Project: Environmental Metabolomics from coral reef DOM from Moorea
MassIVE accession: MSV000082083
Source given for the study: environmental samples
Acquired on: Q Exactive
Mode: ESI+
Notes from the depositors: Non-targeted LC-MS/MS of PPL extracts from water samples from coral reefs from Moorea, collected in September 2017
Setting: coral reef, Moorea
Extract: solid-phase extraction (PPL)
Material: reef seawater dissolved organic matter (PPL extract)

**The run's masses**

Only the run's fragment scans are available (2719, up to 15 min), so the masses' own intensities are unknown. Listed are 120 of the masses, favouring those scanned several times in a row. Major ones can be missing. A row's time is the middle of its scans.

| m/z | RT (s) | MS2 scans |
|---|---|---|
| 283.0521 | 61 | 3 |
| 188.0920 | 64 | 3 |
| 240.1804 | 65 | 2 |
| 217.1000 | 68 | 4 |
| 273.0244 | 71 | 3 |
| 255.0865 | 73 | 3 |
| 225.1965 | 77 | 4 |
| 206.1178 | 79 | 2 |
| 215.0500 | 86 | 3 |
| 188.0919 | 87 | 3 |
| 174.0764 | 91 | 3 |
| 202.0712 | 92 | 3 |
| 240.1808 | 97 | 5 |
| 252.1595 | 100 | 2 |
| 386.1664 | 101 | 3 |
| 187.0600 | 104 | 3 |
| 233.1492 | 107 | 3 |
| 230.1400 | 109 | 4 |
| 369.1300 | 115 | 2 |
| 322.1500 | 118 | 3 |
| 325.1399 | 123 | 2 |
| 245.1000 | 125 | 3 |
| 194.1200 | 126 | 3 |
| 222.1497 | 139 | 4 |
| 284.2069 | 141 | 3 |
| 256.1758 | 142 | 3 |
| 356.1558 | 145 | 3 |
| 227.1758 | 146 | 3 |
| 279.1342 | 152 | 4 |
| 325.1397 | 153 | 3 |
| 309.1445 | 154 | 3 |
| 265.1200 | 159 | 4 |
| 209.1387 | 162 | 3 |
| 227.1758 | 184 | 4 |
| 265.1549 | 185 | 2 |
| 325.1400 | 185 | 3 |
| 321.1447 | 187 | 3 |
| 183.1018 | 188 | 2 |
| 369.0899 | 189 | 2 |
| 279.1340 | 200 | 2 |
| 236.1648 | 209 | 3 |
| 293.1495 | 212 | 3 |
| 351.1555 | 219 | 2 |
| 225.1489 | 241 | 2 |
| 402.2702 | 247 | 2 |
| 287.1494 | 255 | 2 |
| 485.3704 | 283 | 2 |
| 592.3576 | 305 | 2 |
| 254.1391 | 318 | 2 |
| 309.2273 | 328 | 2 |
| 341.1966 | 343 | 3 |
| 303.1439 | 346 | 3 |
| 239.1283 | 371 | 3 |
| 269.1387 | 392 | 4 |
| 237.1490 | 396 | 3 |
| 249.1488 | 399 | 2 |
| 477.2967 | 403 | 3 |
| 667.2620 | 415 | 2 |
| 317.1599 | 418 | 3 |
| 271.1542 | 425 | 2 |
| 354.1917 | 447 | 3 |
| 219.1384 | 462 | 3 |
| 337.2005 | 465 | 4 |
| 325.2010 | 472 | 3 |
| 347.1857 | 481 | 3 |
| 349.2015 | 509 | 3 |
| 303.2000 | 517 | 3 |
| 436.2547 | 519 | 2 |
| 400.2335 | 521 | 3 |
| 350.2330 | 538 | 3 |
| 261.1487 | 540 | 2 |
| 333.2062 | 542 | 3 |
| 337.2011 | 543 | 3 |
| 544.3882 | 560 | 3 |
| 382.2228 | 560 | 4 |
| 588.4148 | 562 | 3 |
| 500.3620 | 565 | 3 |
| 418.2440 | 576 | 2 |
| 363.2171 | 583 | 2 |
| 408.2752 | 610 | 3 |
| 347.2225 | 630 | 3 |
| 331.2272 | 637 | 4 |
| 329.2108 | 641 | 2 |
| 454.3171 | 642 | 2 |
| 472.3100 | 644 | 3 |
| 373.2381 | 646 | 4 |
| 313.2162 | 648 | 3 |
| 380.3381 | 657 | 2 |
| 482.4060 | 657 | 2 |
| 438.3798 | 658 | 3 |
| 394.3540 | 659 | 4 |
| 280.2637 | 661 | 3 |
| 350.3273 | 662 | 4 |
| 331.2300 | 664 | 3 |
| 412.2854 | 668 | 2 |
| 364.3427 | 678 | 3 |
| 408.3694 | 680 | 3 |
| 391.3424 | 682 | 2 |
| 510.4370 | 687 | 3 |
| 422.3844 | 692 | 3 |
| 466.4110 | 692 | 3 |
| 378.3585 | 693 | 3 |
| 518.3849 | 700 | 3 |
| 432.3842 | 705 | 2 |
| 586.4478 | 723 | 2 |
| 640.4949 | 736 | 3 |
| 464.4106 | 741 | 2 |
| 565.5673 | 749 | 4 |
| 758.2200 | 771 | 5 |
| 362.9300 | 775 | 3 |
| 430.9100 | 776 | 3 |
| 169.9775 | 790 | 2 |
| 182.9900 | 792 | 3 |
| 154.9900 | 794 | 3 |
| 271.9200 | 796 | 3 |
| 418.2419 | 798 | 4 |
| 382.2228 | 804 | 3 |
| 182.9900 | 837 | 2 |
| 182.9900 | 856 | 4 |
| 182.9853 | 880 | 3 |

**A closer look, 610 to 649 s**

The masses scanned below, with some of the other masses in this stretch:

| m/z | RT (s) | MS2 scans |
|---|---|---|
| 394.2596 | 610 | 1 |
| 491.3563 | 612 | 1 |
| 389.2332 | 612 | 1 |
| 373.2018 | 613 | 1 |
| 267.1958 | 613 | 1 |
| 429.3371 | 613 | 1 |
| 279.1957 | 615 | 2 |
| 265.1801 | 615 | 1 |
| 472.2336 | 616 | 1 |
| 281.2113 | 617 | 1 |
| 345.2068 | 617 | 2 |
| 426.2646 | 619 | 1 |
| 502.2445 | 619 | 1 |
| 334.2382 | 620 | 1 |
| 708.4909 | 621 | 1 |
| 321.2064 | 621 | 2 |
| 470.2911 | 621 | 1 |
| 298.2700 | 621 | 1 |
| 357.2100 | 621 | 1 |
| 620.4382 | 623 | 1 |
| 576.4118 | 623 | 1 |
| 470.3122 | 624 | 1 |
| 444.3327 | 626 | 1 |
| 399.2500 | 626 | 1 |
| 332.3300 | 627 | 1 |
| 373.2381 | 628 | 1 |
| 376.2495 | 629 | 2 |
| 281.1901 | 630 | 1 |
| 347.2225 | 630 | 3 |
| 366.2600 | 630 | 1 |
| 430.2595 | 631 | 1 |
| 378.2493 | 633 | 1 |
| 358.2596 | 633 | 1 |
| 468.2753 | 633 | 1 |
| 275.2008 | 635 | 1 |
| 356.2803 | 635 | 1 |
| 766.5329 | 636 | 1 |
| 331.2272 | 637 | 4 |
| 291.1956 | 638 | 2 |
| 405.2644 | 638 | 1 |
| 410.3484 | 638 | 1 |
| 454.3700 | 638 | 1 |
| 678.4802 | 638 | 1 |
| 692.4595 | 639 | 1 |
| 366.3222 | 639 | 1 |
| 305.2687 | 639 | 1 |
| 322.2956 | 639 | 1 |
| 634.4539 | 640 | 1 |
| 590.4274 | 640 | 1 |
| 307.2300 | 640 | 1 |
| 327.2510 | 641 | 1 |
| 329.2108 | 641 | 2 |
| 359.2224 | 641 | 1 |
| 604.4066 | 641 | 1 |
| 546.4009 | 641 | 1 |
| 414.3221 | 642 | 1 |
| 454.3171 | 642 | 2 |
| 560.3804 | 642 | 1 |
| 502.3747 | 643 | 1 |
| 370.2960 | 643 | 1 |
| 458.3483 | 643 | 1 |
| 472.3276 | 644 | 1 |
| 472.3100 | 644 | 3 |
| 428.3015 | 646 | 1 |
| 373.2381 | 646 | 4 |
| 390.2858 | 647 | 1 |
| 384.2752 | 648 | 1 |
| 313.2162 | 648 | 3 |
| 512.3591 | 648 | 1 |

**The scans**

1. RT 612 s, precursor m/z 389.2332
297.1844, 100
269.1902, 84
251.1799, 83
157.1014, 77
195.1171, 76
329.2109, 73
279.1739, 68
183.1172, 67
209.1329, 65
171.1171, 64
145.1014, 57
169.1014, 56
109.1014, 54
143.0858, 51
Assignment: Ion formula C23H33O5+; adduct and structure open. Estimated probability 1.00.
Peak assignments: 329.2109: C21H29O3+ | 297.1844: C20H25O2+ | 279.1739: C20H23O+ | 269.1902: C19H25O+ | 251.1799: C19H23+ | 209.1329: C16H17+ | 195.1171: C15H15+ | 183.1172: C14H15+ | 171.1171: C13H15+ | 169.1014: C13H13+ | 157.1014: C12H13+ | 145.1014: C11H13+ | 143.0858: C11H11+ | 109.1014: C8H13+

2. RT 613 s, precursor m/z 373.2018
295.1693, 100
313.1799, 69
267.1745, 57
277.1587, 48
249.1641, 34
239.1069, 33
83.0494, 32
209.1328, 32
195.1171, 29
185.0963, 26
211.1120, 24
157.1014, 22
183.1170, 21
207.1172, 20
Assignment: Ion formula C22H29O5+; adduct and structure open. Estimated probability 1.00.
Peak assignments: 313.1799: C20H25O3+ | 295.1693: C20H23O2+ | 277.1587: C20H21O+ | 267.1745: C19H23O+ | 249.1641: C19H21+ | 239.1069: C16H15O2+ | 211.1120: C15H15O+ | 209.1328: C16H17+ | 207.1172: C16H15+ | 195.1171: C15H15+ | 185.0963: C13H13O+ | 183.1170: C14H15+ | 157.1014: C12H13+ | 83.0494: C5H7O+

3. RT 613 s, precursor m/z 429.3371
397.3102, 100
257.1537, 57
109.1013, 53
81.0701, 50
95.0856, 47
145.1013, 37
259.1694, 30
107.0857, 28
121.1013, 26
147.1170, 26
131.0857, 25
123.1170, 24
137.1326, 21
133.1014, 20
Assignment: Likely formula C28H44O3 ([M+H]+, ion C28H45O3+). Estimated probability 0.82.
Candidates for C28H44O3 [M+H]+, with the chance of each: Ergosterol peroxide, CC(C)C(C)C=CC(C)C1CCC2C1(C)CCC1C23C=CC2(CC(O)CCC12C)OO3: 12% | other: 88%
Peak assignments: 397.3102: C27H41O2+ | 259.1694: C17H23O2+ | 257.1537: C17H21O2+ | 147.1170: C11H15+ | 145.1013: C11H13+ | 137.1326: C10H17+ | 133.1014: C10H13+ | 131.0857: C10H11+ | 123.1170: C9H15+ | 121.1013: C9H13+ | 109.1013: C8H13+ | 107.0857: C8H11+ | 95.0856: C7H11+ | 81.0701: C6H9+

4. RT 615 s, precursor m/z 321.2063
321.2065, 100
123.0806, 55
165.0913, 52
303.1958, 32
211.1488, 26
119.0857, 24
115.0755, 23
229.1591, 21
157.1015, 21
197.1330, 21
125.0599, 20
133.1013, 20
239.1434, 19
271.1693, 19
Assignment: Ion formula C19H29O4+; adduct and structure open. Estimated probability 1.00.
Peak assignments: 321.2065: precursor | 303.1958: C19H27O3+ | 271.1693: C18H23O2+ | 239.1434: C17H19O+ | 229.1591: C16H21O+ | 211.1488: C16H19+ | 165.0913: C10H13O2+ | 157.1015: C12H13+ | 133.1013: C10H13+ | 125.0599: C7H9O2+ | 123.0806: C8H11O+ | 119.0857: C9H11+ | 115.0755: C6H11O2+

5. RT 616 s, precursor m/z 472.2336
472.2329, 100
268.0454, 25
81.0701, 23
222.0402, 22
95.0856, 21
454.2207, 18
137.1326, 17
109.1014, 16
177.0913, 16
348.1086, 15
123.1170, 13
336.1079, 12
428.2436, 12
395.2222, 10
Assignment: Best ion formula, uncertain: C26H34NO7+. Estimated probability 0.84.
Peak assignments: 472.2329: precursor | 428.2436: C25H34NO5+ | 395.2222: C25H31O4+ | 348.1086: C17H18NO7+ | 336.1079: C16H18NO7+ | 268.0454: C11H10NO7+ | 222.0402: C10H8NO5+ | 177.0913: C11H13O2+ | 137.1326: C10H17+ | 123.1170: C9H15+ | 109.1014: C8H13+ | 95.0856: C7H11+ | 81.0701: C6H9+

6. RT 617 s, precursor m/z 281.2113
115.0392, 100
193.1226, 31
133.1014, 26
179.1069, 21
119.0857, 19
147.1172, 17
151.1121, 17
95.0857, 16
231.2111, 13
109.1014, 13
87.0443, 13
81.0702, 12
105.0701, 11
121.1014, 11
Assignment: Ion formula C17H29O3+; adduct and structure open. Estimated probability 0.96.
Peak assignments: 193.1226: C12H17O2+ | 179.1069: C11H15O2+ | 151.1121: C10H15O+ | 147.1172: C11H15+ | 133.1014: C10H13+ | 121.1014: C9H13+ | 119.0857: C9H11+ | 115.0392: C5H7O3+ | 109.1014: C8H13+ | 105.0701: C8H9+ | 95.0857: C7H11+ | 87.0443: C4H7O2+ | 81.0702: C6H9+

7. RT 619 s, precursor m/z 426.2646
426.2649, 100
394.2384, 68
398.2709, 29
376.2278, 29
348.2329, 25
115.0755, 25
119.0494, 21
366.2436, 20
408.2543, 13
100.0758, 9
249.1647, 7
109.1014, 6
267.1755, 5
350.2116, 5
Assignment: Ion formula C26H36NO4+; adduct and structure open. Estimated probability 1.00.
Peak assignments: 426.2649: precursor | 408.2543: C26H34NO3+ | 398.2709: C25H36NO3+ | 394.2384: C25H32NO3+ | 376.2278: C25H30NO2+ | 366.2436: C24H32NO2+ | 350.2116: C23H28NO2+ | 348.2329: C24H30NO+ | 267.1755: C19H23O+ | 249.1647: C19H21+ | 119.0494: C8H7O+ | 115.0755: C6H11O2+ | 109.1014: C8H13+ | 100.0758: C5H10NO+

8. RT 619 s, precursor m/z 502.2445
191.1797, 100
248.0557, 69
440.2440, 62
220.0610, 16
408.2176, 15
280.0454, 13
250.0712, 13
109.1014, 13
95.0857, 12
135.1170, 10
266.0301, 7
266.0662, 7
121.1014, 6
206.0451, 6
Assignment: Ion formula C27H36NO8+; adduct and structure open. Estimated probability 0.97.
Peak assignments: 440.2440: C26H34NO5+ | 408.2176: C25H30NO4+ | 280.0454: C12H10NO7+ | 266.0662: C12H12NO6+ | 266.0301: C11H8NO7+ | 250.0712: C12H12NO5+ | 248.0557: C12H10NO5+ | 220.0610: C11H10NO4+ | 206.0451: C10H8NO4+ | 191.1797: C14H23+ | 135.1170: C10H15+ | 121.1014: C9H13+ | 109.1014: C8H13+ | 95.0857: C7H11+

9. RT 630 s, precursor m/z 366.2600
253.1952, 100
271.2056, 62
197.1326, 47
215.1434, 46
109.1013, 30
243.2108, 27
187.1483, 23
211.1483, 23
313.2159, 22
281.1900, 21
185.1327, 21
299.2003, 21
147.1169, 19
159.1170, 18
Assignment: Low-mass fragments fit 159.1170 C12H15+, 147.1169 C11H15+, 109.1013 C8H13+.

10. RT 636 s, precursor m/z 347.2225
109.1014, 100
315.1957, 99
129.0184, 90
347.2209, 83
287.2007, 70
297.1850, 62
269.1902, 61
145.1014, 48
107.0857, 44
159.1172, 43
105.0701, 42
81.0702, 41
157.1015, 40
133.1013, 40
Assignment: Likely formula C21H30O4 ([M+H]+, ion C21H31O4+). Estimated probability 0.72.
Peak assignments: 347.2209: precursor | 315.1957: C20H27O3+ | 297.1850: C20H25O2+ | 287.2007: C19H27O2+ | 269.1902: C19H25O+ | 159.1172: C12H15+ | 157.1015: C12H13+ | 145.1014: C11H13+ | 133.1013: C10H13+ | 129.0184: C5H5O4+ | 109.1014: C8H13+ | 107.0857: C8H11+ | 105.0701: C8H9+ | 81.0702: C6H9+

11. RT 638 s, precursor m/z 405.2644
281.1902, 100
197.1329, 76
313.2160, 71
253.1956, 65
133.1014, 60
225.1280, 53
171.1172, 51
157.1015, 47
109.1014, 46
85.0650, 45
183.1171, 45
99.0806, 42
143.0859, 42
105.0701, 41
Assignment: Ion formula C24H37O5+; adduct and structure open. Estimated probability 0.99.
Peak assignments: 313.2160: C21H29O2+ | 253.1956: C19H25+ | 197.1329: C15H17+ | 183.1171: C14H15+ | 171.1172: C13H15+ | 157.1015: C12H13+ | 143.0859: C11H11+ | 133.1014: C10H13+ | 109.1014: C8H13+ | 105.0701: C8H9+ | 99.0806: C6H11O+ | 85.0650: C5H9O+

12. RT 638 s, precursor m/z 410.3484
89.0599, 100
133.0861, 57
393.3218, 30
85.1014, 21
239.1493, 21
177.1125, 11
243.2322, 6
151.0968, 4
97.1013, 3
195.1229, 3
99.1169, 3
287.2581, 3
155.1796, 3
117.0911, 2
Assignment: [M+NH4]+ of C21H44O6; a weak lead is 2-[2-[2-[2-(2-undecoxyethoxy)ethoxy]ethoxy]ethoxy]ethanol, CCCCCCCCCCCOCCOCCOCCOCCOCCO or something close to it. Estimated probability 0.66.
Peak assignments: 393.3218: C21H45O6+ | 239.1493: C10H23O6+ | 151.0968: C6H15O4+ | 85.1014: C6H13+

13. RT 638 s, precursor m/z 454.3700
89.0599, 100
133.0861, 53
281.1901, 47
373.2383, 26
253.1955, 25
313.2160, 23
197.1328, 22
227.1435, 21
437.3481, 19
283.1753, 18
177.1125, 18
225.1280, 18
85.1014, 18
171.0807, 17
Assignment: Low-mass fragments fit 133.0861 C6H13O3+, 89.0599 C4H9O2+, 85.1014 C6H13+.

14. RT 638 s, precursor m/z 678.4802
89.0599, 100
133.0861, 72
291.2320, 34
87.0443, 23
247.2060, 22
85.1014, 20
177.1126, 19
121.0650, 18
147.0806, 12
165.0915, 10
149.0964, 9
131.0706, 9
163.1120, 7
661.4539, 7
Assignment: [M+NH4]+ of C35H64O11; a weak lead is CCCCCCCCCc1ccc(OCCOCCOCCOCCOCCOCCOCCOCCOCCOCCO)cc1 or something close to it. Estimated probability 0.52.
Candidates for C35H64O11 [M+NH4]+, with the chance of each: CCCCCCCCCc1ccc(OCCOCCOCCOCCOCCOCCOCCOCCOCCOCCO)cc1: 18% | CCCCCCC(C)(C)c1ccc(OCCOCCOCCOCCOCCOCCOCCOCCOCCOCCO)cc1: 14% | CC(C)CC(C)CC(C)c1ccc(OCCOCCOCCOCCOCCOCCOCCOCCOCCOCCO)cc1: 6% | other: 62%
Peak assignments: 661.4539: C35H65O11+ | 291.2320: C19H31O2+ | 247.2060: C17H27O+ | 177.1126: C8H17O4+ | 165.0915: C10H13O2+ | 163.1120: C11H15O+ | 149.0964: C10H13O+ | 147.0806: C10H11O+ | 133.0861: C6H13O3+ | 131.0706: C6H11O3+ | 121.0650: C8H9O+ | 89.0599: C4H9O2+ | 87.0443: C4H7O2+ | 85.1014: C6H13+

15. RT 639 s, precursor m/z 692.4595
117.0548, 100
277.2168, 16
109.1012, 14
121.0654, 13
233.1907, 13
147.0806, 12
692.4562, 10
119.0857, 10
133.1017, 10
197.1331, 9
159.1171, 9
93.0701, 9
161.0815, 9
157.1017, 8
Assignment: [M+NH4]+ of C35H62O12; a weak lead is CCCCCCCCc1ccc(OCCOCCOCCOCCOCCOCCOCCOCCOCCOCC(=O)OC)cc1 or something close to it. Estimated probability 0.51.
Candidates for C35H62O12 [M+NH4]+, with the chance of each: CCCCCCCCc1ccc(OCCOCCOCCOCCOCCOCCOCCOCCOCCOCC(=O)OC)cc1: 14% | CCCCCCCCc1ccc(OCCOCCOCCOCCOCCOCCOCCOCCOCCOCCC(=O)O)cc1: 5% | other: 81%
Peak assignments: 692.4562: precursor | 277.2168: C18H29O2+ | 233.1907: C16H25O+ | 197.1331: C15H17+ | 161.0815: C7H13O4+ | 159.1171: C12H15+ | 157.1017: C12H13+ | 147.0806: C10H11O+ | 133.1017: C10H13+ | 121.0654: C8H9O+ | 119.0857: C9H11+ | 117.0548: C5H9O3+ | 109.1012: C8H13+ | 93.0701: C7H9+

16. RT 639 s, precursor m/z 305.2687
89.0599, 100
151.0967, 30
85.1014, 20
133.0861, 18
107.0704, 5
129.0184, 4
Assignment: Likely 2-[2-(2-undecoxyethoxy)ethoxy]ethanol, CCCCCCCCCCCOCCOCCOCCO or a close isomer (C17H36O4, [M+H]+). Estimated probability 0.71.
Peak assignments: 151.0967: C6H15O4+ | 107.0704: C4H11O3+ | 85.1014: C6H13+

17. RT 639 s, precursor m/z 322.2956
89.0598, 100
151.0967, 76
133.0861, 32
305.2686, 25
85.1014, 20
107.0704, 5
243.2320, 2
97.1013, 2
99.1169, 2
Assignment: Elutes with scan 16, and together they fit one molecule, C17H36O4, as [M+H]+ there and [M+NH4]+ here. [M+NH4]+ of C17H36O4; a weak lead is 2-[2-(2-undecoxyethoxy)ethoxy]ethanol, CCCCCCCCCCCOCCOCCOCCO or something close to it. Estimated probability 0.69.
Peak assignments: 305.2686: C17H37O4+ | 151.0967: C6H15O4+ | 107.0704: C4H11O3+ | 85.1014: C6H13+

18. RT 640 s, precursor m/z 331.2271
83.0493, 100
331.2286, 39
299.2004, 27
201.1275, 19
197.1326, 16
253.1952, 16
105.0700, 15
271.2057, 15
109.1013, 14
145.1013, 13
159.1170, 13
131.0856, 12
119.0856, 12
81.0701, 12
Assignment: Ion formula C21H31O3+; adduct and structure open. Estimated probability 1.00.
Peak assignments: 331.2286: precursor | 299.2004: C20H27O2+ | 271.2057: C19H27O+ | 253.1952: C19H25+ | 201.1275: C14H17O+ | 197.1326: C15H17+ | 159.1170: C12H15+ | 145.1013: C11H13+ | 131.0856: C10H11+ | 119.0856: C9H11+ | 109.1013: C8H13+ | 105.0700: C8H9+ | 83.0493: C5H7O+ | 81.0701: C6H9+

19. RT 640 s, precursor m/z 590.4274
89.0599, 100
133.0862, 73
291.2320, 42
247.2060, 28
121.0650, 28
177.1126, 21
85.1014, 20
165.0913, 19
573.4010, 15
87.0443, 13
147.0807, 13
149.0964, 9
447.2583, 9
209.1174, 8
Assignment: [M+NH4]+ of C31H56O9; a weak lead is CCCCCCCCCc1ccc(OCCOCCOCCOCCOCCOCCOCCOCCO)cc1 or something close to it. Estimated probability 0.52.
Candidates for C31H56O9 [M+NH4]+, with the chance of each: CCCCCCCCCc1ccc(OCCOCCOCCOCCOCCOCCOCCOCCO)cc1: 30% | CCCCCCC(C)(C)c1ccc(OCCOCCOCCOCCOCCOCCOCCOCCO)cc1: 20% | other: 50%
Peak assignments: 573.4010: C31H57O9+ | 447.2583: C22H39O9+ | 291.2320: C19H31O2+ | 247.2060: C17H27O+ | 209.1174: C12H17O3+ | 165.0913: C10H13O2+ | 149.0964: C10H13O+ | 147.0807: C10H11O+ | 121.0650: C8H9O+ | 87.0443: C4H7O2+ | 85.1014: C6H13+

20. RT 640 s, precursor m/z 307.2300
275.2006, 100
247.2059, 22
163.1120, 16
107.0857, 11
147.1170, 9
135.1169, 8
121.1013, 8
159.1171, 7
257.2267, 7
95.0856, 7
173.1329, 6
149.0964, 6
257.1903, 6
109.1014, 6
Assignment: Low-mass fragments fit 107.0857 C8H11+, 95.0856 C7H11+.

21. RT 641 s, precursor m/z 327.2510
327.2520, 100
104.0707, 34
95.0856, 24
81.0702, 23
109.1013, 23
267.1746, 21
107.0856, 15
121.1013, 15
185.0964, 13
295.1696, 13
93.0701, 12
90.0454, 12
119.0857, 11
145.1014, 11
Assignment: Appears at about the same time as scan 16, and together they fit one molecule, C17H36O4, as [M+H]+ there and [M+Na]+ here. So this ion is probably C17H36NaO4+.

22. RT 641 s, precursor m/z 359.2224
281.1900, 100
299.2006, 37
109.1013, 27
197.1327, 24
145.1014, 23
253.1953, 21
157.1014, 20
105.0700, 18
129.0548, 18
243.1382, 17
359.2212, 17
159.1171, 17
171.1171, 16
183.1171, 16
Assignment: Ion formula C22H31O4+; adduct and structure open. Estimated probability 1.00.
Peak assignments: 359.2212: precursor | 299.2006: C20H27O2+ | 281.1900: C20H25O+ | 253.1953: C19H25+ | 243.1382: C16H19O2+ | 197.1327: C15H17+ | 183.1171: C14H15+ | 171.1171: C13H15+ | 159.1171: C12H15+ | 157.1014: C12H13+ | 145.1014: C11H13+ | 129.0548: C6H9O3+ | 109.1013: C8H13+ | 105.0700: C8H9+

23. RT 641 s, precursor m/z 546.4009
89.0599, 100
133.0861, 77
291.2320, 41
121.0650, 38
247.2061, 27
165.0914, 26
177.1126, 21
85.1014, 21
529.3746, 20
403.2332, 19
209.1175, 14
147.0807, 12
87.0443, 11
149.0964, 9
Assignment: [M+NH4]+ of C29H52O8; a weak lead is CCCCCCCCCc1ccc(OCCOCCOCCOCCOCCOCCOCCO)cc1 or something close to it. Estimated probability 0.52.
Candidates for C29H52O8 [M+NH4]+, with the chance of each: CCCCCCCCCc1ccc(OCCOCCOCCOCCOCCOCCOCCO)cc1: 22% | CCCCCCC(C)(C)c1ccc(OCCOCCOCCOCCOCCOCCOCCO)cc1: 18% | other: 60%
Peak assignments: 529.3746: C29H53O8+ | 403.2332: C20H35O8+ | 291.2320: C19H31O2+ | 247.2061: C17H27O+ | 209.1175: C12H17O3+ | 165.0914: C10H13O2+ | 149.0964: C10H13O+ | 147.0807: C10H11O+ | 121.0650: C8H9O+ | 87.0443: C4H7O2+ | 85.1014: C6H13+

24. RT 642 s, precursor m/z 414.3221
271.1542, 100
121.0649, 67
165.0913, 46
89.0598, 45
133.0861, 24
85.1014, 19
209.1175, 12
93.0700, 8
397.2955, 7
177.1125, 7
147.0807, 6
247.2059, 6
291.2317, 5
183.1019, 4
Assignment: Likely formula C23H40O5 ([M+NH4]+, ion C23H44NO5+). Estimated probability 1.00.
Peak assignments: 397.2955: C23H41O5+ | 271.1542: C14H23O5+ | 209.1175: C12H17O3+ | 183.1019: C10H15O3+ | 165.0913: C10H13O2+ | 147.0807: C10H11O+ | 121.0649: C8H9O+ | 93.0700: C7H9+ | 85.1014: C6H13+

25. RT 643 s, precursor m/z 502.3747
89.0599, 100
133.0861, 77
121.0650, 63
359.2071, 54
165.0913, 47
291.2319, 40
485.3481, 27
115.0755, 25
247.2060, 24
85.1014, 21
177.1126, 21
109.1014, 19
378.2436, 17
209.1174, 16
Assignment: Likely formula C27H48O7 ([M+NH4]+, ion C27H52NO7+). Estimated probability 0.95. Class: Benzene and substituted derivatives.
Candidates for C27H48O7 [M+NH4]+, with the chance of each: CCCCCCC(C)(C)c1ccc(OCCOCCOCCOCCOCCOCCO)cc1: 21% | CCCCCCCCCc1ccc(OCCOCCOCCOCCOCCOCCO)cc1: 14% | other: 65%
Peak assignments: 485.3481: C27H49O7+ | 359.2071: C18H31O7+ | 247.2060: C17H27O+ | 209.1174: C12H17O3+ | 165.0913: C10H13O2+ | 121.0650: C8H9O+ | 115.0755: C6H11O2+ | 109.1014: C8H13+ | 85.1014: C6H13+

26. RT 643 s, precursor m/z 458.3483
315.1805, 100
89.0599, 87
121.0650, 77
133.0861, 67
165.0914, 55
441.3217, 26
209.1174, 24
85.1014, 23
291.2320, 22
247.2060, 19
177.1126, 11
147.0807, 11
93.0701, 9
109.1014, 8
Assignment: Likely formula C25H44O6 ([M+NH4]+, ion C25H48NO6+). Estimated probability 1.00.
Candidates for C25H44O6 [M+NH4]+, with the chance of each: CCCCCCC(C)(C)c1ccc(OCCOCCOCCOCCOCCO)cc1: 28% | CCCCCCCCCc1ccc(OCCOCCOCCOCCOCCO)cc1: 14% | other: 58%
Peak assignments: 441.3217: C25H45O6+ | 315.1805: C16H27O6+ | 247.2060: C17H27O+ | 209.1174: C12H17O3+ | 165.0914: C10H13O2+ | 147.0807: C10H11O+ | 121.0650: C8H9O+ | 109.1014: C8H13+ | 93.0701: C7H9+ | 85.1014: C6H13+

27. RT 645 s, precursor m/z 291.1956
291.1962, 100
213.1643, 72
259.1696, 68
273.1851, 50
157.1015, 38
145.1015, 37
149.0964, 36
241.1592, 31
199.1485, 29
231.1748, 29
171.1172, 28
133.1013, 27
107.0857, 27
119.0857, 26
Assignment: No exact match. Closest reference: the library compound, COC(=O)C1=CC(O)C23OOC1CC2(C)CCC3C(C)C ([M+H-2H2O]+ 261.1485), shifted by +30.0470 (+C2H6). That gives C18H27O3+. Treat the relationship as a lead only.
Peak assignments: 291.1962: precursor | 273.1851: C18H25O2+ | 259.1696: C17H23O2+ | 241.1592: C17H21O+ | 231.1748: C16H23O+ | 213.1643: C16H21+ | 157.1015: C12H13+ | 149.0964: C10H13O+ | 145.1015: C11H13+ | 133.1013: C10H13+ | 119.0857: C9H11+ | 107.0857: C8H11+

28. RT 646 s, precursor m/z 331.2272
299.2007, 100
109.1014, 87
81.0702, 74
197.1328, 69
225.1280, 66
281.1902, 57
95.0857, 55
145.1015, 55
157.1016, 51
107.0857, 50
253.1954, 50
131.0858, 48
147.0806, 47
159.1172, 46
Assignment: Ion formula C21H31O3+; adduct and structure open. Estimated probability 1.00.
Peak assignments: 299.2007: C20H27O2+ | 281.1902: C20H25O+ | 253.1954: C19H25+ | 197.1328: C15H17+ | 159.1172: C12H15+ | 157.1016: C12H13+ | 147.0806: C10H11O+ | 145.1015: C11H13+ | 131.0858: C10H11+ | 109.1014: C8H13+ | 107.0857: C8H11+ | 95.0857: C7H11+ | 81.0702: C6H9+

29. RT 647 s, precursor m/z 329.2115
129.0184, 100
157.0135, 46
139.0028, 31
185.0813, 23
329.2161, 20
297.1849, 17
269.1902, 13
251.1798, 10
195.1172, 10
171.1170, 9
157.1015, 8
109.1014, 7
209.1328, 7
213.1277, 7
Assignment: Best ion formula, uncertain: C21H29O3+. Much of the strong signal is not assigned to this ion.

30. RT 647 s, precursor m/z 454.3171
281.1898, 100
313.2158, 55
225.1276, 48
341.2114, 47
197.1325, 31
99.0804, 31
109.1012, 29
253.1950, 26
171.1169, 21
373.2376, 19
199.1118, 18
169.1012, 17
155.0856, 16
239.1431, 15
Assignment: Likely formula C25H40O6 ([M+NH4]+, ion C25H44NO6+). Estimated probability 0.98.
Candidates for C25H40O6 [M+NH4]+, with the chance of each: COC1CC2(OC)OC(OC)C3C(OC(C)=O)CC(C(C)=CCC=C(C)C)C3C2C1C: 12% | other: 88%
Peak assignments: 373.2376: C23H33O4+ | 341.2114: C22H29O3+ | 239.1431: C17H19O+ | 225.1276: C16H17O+ | 199.1118: C14H15O+ | 197.1325: C15H17+ | 171.1169: C13H15+ | 169.1012: C13H13+ | 155.0856: C12H11+ | 109.1012: C8H13+ | 99.0804: C6H11O+

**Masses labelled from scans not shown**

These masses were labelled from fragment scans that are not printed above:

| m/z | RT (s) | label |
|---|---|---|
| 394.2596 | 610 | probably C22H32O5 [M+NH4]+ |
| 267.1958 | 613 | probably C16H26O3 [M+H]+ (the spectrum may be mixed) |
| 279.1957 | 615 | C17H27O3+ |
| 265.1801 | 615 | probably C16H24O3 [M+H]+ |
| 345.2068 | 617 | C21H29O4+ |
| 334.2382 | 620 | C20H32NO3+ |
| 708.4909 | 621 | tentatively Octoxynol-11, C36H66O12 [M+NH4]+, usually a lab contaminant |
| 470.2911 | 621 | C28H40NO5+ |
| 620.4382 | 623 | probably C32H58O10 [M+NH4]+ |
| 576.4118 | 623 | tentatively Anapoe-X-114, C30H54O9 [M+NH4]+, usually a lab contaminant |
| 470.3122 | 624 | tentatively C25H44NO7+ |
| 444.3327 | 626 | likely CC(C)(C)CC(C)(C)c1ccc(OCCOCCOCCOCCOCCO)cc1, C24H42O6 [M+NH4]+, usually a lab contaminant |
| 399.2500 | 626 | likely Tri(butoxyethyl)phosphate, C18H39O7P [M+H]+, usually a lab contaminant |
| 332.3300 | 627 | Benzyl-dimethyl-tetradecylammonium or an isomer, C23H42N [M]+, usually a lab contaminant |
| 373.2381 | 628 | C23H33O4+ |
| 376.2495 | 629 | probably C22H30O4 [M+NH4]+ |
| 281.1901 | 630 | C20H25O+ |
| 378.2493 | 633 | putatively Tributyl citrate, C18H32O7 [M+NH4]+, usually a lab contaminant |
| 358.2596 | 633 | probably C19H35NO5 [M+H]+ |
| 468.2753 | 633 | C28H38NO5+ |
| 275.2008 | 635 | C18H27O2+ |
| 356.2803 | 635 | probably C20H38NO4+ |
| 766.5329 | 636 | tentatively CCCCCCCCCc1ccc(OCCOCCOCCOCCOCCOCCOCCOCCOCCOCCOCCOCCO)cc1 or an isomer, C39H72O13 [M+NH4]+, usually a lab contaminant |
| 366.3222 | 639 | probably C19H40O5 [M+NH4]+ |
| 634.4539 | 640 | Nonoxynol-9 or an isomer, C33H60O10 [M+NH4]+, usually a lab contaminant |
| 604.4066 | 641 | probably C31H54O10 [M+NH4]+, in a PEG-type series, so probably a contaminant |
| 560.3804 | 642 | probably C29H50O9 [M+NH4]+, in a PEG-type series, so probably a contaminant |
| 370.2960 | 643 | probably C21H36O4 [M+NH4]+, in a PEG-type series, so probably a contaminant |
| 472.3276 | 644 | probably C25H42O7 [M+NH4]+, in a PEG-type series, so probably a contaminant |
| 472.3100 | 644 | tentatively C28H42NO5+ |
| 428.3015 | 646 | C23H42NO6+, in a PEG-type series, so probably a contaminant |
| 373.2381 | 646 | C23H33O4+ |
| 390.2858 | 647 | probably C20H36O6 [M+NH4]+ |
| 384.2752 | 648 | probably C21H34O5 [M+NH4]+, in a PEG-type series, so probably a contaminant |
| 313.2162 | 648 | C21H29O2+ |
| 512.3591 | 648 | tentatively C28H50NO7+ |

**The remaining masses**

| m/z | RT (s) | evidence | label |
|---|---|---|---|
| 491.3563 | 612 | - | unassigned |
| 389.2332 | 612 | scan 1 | C23H33O5+ |
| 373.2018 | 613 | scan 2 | C22H29O5+ |
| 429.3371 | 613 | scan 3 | probably C28H44O3 [M+H]+ |
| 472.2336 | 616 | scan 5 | tentatively C26H34NO7+ |
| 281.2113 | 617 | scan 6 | C17H29O3+ |
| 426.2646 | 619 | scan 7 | C26H36NO4+ |
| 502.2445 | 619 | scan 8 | C27H36NO8+ |
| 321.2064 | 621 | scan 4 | C19H29O4+ |
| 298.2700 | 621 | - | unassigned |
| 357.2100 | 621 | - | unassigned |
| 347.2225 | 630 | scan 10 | probably C21H30O4 [M+H]+ |
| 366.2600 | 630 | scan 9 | unassigned |
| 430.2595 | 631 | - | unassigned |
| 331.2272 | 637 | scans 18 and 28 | C21H31O3+ |
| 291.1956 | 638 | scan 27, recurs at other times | C18H27O3+ (perhaps background, or a peak's tail) |
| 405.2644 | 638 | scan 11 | C24H37O5+ |
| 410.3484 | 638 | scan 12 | tentatively 2-[2-[2-[2-(2-undecoxyethoxy)ethoxy]ethoxy]ethoxy]ethanol or an isomer, C21H44O6 [M+NH4]+, usually a lab contaminant |
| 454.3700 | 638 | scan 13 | unassigned |
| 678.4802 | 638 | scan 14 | tentatively CCCCCCCCCc1ccc(OCCOCCOCCOCCOCCOCCOCCOCCOCCOCCO)cc1 or an isomer, C35H64O11 [M+NH4]+, usually a lab contaminant |
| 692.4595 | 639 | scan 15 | tentatively CCCCCCCCc1ccc(OCCOCCOCCOCCOCCOCCOCCOCCOCCOCC(=O)OC)cc1 or an isomer, C35H62O12 [M+NH4]+, usually a lab contaminant |
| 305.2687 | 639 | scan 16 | likely 2-[2-(2-undecoxyethoxy)ethoxy]ethanol or an isomer, C17H36O4 [M+H]+, usually a lab contaminant |
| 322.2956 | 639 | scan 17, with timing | probably [M+NH4]+ of the molecule that gives 305.2687 (likely 2-[2-(2-undecoxyethoxy)ethoxy]ethanol or an isomer), usually a lab contaminant |
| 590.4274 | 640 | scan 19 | tentatively CCCCCCCCCc1ccc(OCCOCCOCCOCCOCCOCCOCCOCCO)cc1 or an isomer, C31H56O9 [M+NH4]+, usually a lab contaminant |
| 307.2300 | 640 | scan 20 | unassigned |
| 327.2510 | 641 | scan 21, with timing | probably [M+Na]+ of the molecule that gives 305.2687 (likely 2-[2-(2-undecoxyethoxy)ethoxy]ethanol or an isomer), usually a lab contaminant |
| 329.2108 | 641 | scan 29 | tentatively C21H29O3+ (the spectrum may be mixed) |
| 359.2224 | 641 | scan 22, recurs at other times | C22H31O4+ (perhaps background, or a peak's tail) |
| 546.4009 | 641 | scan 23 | tentatively CCCCCCCCCc1ccc(OCCOCCOCCOCCOCCOCCOCCO)cc1 or an isomer, C29H52O8 [M+NH4]+, usually a lab contaminant |
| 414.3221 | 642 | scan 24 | probably C23H40O5 [M+NH4]+, in a PEG-type series, so probably a contaminant |
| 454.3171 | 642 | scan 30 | probably C25H40O6 [M+NH4]+ |
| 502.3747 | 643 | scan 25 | probably C27H48O7 [M+NH4]+, in a PEG-type series, so probably a contaminant |
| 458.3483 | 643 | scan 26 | probably C25H44O6 [M+NH4]+, in a PEG-type series, so probably a contaminant |

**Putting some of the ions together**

- At 639 s, 3 masses probably come from one molecule, likely 2-[2-(2-undecoxyethoxy)ethoxy]ethanol or an isomer (C17H36O4), usually a lab contaminant: 305.2687 [M+H]+, 327.2510 [M+Na]+ and 322.2956 [M+NH4]+.